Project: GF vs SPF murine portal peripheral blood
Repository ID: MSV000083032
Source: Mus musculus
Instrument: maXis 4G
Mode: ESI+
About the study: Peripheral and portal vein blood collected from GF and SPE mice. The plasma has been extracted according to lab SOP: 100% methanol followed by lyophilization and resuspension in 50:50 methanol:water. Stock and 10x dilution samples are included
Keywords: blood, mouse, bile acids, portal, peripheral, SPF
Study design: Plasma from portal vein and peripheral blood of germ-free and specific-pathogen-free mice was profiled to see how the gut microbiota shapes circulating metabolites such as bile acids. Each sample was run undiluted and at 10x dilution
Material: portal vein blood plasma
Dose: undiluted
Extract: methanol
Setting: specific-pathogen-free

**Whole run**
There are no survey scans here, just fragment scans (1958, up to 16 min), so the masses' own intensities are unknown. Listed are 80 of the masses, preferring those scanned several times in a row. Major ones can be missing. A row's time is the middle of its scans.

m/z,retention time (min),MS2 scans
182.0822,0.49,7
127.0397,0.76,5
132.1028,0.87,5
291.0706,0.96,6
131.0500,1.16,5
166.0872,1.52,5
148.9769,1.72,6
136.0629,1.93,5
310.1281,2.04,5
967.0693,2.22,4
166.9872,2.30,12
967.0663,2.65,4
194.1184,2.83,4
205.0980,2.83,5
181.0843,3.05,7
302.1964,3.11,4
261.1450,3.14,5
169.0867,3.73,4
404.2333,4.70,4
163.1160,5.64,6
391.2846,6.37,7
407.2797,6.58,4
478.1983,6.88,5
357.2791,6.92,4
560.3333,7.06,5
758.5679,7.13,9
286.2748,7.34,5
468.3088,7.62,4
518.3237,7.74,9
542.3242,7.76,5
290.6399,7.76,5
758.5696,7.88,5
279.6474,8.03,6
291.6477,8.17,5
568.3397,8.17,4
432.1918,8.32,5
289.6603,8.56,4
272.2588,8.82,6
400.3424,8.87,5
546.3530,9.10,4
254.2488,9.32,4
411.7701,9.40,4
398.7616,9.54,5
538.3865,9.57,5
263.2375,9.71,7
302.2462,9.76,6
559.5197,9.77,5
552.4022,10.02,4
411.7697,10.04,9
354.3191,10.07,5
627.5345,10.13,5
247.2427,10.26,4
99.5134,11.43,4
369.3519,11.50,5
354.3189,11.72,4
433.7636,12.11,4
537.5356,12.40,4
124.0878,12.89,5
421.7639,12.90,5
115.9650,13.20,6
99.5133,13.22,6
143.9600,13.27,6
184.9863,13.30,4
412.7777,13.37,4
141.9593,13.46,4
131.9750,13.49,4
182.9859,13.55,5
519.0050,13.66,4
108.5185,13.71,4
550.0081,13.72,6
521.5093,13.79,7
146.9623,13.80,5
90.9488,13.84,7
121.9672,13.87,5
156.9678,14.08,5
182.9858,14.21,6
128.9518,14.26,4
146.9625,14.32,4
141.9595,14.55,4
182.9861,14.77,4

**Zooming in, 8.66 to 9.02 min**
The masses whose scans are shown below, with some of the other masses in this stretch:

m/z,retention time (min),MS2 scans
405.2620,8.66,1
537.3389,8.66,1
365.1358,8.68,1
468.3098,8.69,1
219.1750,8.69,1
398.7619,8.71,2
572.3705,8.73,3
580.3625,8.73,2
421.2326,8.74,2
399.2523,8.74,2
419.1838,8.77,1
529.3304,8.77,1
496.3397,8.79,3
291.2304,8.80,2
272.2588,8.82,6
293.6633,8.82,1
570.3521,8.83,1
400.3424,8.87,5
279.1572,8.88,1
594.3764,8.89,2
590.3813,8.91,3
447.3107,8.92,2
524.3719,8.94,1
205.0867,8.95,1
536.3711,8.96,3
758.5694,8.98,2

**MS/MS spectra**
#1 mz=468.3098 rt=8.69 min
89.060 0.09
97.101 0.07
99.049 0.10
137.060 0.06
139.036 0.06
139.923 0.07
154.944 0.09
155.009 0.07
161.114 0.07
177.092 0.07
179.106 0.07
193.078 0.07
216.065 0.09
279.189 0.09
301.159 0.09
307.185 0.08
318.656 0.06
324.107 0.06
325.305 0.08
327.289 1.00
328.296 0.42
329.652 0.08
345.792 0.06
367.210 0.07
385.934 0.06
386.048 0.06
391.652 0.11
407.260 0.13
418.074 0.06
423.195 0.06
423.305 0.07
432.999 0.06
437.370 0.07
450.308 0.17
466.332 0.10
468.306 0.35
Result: Fragments are those of a lysophosphatidylethanolamine. Mass fits LPE 17:0, C22H46NO7P, as [M+H]+.
Peaks:
- 468.306 = C22H47NO7P+ precursor
- 407.260 = C20H40O6P+
- 327.289 = C20H39O3+
- 216.065 = C5H15NO6P+
- 177.092 = C11H13O2+
- 137.060 = C8H9O2+
- 97.101 = C7H13+
- 89.060 = C4H9O2+

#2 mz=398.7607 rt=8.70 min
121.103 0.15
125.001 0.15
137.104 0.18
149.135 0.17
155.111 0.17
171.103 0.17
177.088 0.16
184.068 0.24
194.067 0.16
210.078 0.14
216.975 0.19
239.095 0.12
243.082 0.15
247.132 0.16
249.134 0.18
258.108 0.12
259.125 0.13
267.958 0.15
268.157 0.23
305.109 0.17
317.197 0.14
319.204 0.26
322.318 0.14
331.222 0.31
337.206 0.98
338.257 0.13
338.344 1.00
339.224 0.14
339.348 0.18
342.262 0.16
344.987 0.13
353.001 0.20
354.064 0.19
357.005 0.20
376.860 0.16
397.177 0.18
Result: By mass alone: 171.103 C9H15O3+, 121.103 C9H13+. No formula scored well. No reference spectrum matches.

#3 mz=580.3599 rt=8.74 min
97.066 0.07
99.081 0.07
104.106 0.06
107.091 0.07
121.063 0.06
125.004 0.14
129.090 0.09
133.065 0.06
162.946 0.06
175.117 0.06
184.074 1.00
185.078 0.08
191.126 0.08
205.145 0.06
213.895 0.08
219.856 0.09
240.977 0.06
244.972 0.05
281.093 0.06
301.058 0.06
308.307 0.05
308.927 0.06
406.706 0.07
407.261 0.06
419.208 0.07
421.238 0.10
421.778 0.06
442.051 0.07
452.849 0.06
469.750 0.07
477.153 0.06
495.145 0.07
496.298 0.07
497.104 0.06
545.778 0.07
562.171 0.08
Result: Likely the lipid PC 20:1;O (C28H54NO9P, [M+H]+).
Peaks:
- 421.238 = C20H38O7P+
- 240.977 = C5H6O9P+
- 205.145 = C10H21O4+
- 184.074 = C5H15NO4P+
- 133.065 = C9H9O+
- 99.081 = C6H11O+
- 97.066 = C6H9O+

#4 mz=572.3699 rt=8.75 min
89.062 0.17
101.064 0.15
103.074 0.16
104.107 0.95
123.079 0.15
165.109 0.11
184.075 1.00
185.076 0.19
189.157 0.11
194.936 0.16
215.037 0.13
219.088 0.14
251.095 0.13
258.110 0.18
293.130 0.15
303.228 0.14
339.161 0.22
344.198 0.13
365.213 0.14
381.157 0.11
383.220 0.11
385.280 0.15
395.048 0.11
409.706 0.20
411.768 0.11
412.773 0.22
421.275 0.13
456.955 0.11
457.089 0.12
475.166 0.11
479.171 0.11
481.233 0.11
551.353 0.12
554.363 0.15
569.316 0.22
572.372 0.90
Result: Fragments are those of a lysophosphatidylcholine. Mass fits LPC 22:4, C30H54NO7P, as [M+H]+.
Peaks:
- 572.372 = C30H55NO7P+ precursor
- 554.363 = C30H53NO6P+
- 383.220 = C17H36O7P+
- 365.213 = C17H34O6P+
- 184.075 = C5H15NO4P+
- 104.107 = C5H14NO+

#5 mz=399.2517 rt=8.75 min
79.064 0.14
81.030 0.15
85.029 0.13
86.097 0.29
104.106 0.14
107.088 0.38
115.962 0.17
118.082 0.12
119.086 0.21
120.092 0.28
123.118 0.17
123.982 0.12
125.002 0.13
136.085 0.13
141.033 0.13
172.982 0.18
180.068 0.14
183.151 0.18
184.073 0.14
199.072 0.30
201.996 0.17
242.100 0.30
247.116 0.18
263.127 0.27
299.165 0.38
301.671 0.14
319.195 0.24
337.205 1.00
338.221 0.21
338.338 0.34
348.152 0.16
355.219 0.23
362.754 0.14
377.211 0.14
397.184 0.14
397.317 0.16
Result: By mass alone: 123.118 C9H15+, 119.086 C9H11+, 86.097 C5H12N+, 85.029 C4H5O2+. No formula scored well. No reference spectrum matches.

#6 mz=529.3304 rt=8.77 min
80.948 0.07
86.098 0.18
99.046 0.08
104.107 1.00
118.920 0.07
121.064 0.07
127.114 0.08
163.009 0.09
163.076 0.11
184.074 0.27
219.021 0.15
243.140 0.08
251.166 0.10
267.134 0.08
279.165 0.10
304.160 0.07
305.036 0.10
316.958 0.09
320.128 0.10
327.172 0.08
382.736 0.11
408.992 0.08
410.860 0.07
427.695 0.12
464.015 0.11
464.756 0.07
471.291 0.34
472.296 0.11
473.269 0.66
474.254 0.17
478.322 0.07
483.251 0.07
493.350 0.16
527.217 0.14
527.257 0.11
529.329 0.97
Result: Mass differences fit C4H8 to 473.269. By mass alone: 104.107 C5H14NO+, 86.098 C5H12N+. Often a marker: 104.107 (choline); isomers are possible. No formula scored well. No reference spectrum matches.

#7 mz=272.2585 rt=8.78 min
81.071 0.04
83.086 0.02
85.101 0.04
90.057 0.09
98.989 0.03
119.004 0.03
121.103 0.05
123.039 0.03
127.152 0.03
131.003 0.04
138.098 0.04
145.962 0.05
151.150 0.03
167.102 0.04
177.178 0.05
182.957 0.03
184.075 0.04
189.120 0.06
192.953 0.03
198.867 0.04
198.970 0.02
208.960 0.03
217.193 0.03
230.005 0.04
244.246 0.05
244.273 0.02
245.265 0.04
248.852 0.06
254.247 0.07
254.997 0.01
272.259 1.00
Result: By mass alone: 85.101 C6H13+, 83.086 C6H11+. No formula scored well. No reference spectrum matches.

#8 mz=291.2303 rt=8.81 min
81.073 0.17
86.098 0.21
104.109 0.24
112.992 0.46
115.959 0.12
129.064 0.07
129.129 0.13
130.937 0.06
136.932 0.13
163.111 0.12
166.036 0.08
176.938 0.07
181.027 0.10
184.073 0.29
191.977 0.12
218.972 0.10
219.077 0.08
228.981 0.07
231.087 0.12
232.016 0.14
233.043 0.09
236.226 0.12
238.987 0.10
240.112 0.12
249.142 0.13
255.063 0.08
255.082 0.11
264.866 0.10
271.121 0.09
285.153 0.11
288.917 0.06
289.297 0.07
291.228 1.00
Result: By mass alone: 129.129 C8H17O+, 104.109 C5H14NO+. Often a marker: 104.109 (choline); isomers are possible. No formula scored well. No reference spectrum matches.

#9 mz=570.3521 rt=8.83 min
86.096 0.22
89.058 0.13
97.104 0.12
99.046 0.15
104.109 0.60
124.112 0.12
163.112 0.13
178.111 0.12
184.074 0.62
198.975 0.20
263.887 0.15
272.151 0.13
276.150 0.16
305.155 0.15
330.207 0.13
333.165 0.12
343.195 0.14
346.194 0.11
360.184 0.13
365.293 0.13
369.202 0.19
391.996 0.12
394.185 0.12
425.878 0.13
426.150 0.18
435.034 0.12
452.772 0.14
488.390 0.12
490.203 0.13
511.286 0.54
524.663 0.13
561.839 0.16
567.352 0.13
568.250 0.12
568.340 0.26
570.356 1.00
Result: Best ion formula, uncertain: C28H54NNaO7P+. This scan alone may not settle the call.

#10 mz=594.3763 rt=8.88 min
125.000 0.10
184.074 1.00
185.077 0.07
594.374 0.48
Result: C29H57NO9P+; most likely C29H56NO9P as [M+H]+. No structure assigned. This scan alone may not settle the call.
Peaks:
- 594.374 = C29H57NO9P+ precursor
- 184.074 = C5H15NO4P+
- 125.000 = C2H6O4P+

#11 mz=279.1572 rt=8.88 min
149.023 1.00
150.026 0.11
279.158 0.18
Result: C16H23O4+; most likely C16H22O4 as [M+H]+. No structure assigned. This scan alone may not settle the call.
Peaks:
- 279.158 = C16H23O4+ precursor
- 149.023 = C8H5O3+
Candidates for C16H22O4 [M+H]+, with the chance of each:
- 16% Octyl hydrogen phthalate, CCCCCCCCOC(=O)c1ccccc1C(=O)O
- 7% Dibutyl phthalate, CCCCOC(=O)c1ccccc1C(=O)OCCCC
- 5% 1-O-butyl 2-O-tert-butyl benzene-1,2-dicarboxylate, CCCCOC(=O)c1ccccc1C(=O)OC(C)(C)C
- 72% other

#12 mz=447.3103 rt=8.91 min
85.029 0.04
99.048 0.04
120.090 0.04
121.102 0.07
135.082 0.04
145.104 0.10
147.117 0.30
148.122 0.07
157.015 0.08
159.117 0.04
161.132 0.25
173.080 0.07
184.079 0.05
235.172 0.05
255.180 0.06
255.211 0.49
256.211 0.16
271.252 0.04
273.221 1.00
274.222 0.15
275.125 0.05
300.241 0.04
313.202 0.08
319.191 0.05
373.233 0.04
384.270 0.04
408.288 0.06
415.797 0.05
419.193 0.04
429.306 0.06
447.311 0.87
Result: Best ion formula, uncertain: C27H43O5+. This scan alone may not settle the call.

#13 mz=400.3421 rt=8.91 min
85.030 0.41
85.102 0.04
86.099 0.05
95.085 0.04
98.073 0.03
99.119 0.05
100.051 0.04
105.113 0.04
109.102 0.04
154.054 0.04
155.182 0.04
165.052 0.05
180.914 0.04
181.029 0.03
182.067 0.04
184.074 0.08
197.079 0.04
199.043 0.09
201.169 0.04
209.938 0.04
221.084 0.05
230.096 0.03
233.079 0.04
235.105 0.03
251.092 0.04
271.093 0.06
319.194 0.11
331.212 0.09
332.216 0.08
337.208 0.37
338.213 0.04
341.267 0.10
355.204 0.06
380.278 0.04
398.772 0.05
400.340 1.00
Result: By mass alone: 109.102 C8H13+, 100.051 C3H6N3O+, 85.102 C6H13+. No formula scored well. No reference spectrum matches.

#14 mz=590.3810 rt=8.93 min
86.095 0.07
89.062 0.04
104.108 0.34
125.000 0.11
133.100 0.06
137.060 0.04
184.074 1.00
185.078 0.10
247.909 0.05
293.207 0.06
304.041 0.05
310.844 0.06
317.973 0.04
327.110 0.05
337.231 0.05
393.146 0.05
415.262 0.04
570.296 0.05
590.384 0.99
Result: Likely the lipid PC 22:2 (C30H56NO8P, [M+H]+).
Peaks:
- 590.384 = C30H57NO8P+ precursor
- 415.262 = C22H40O5P+
- 184.074 = C5H15NO4P+
- 137.060 = C8H9O2+
- 125.000 = C2H6O4P+
- 104.108 = C5H14NO+

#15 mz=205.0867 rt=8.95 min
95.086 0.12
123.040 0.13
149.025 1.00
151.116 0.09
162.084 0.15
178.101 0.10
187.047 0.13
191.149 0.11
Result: Best ion formula, uncertain: C12H13O3+.
Peaks:
- 149.025 = C8H5O3+
Candidates for C12H12O3 [M+H]+, with the chance of each:
- 10% 5'-methylspiro[2-benzofuran-3,2'-oxolane]-1-one, CC1CCC2(OC(=O)c3ccccc32)O1
- 90% other

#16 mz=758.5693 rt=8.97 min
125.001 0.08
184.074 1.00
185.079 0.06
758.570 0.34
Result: Tentatively the lipid PC 34:2 (C42H80NO8P, [M+H]+).
Peaks:
- 758.570 = C42H81NO8P+ precursor
- 184.074 = C5H15NO4P+
- 125.001 = C2H6O4P+

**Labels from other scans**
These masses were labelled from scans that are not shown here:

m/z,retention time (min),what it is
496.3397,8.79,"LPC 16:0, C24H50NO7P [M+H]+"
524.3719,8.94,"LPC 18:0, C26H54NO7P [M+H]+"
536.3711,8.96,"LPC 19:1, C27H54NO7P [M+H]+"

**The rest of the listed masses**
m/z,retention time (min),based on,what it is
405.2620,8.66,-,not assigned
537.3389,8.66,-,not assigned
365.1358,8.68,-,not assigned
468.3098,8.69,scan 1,"LPE 17:0, C22H46NO7P [M+H]+"
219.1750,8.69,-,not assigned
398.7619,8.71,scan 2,not assigned
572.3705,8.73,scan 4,"LPC 22:4, C30H54NO7P [M+H]+"
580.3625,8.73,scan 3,"likely PC 20:1;O, C28H54NO9P [M+H]+"
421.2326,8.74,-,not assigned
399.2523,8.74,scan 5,not assigned
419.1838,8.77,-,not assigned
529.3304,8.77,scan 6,not assigned
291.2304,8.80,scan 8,not assigned
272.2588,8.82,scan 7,not assigned
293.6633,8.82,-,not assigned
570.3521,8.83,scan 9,tentatively C28H54NNaO7P+
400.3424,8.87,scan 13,not assigned
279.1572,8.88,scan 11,probably C16H22O4 [M+H]+
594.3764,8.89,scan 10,probably C29H56NO9P [M+H]+
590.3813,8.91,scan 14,"likely PC 22:2, C30H56NO8P [M+H]+"
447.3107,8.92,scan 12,tentatively C27H43O5+
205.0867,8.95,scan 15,tentatively C12H13O3+
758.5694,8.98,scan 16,"tentatively PC 34:2, C42H80NO8P [M+H]+"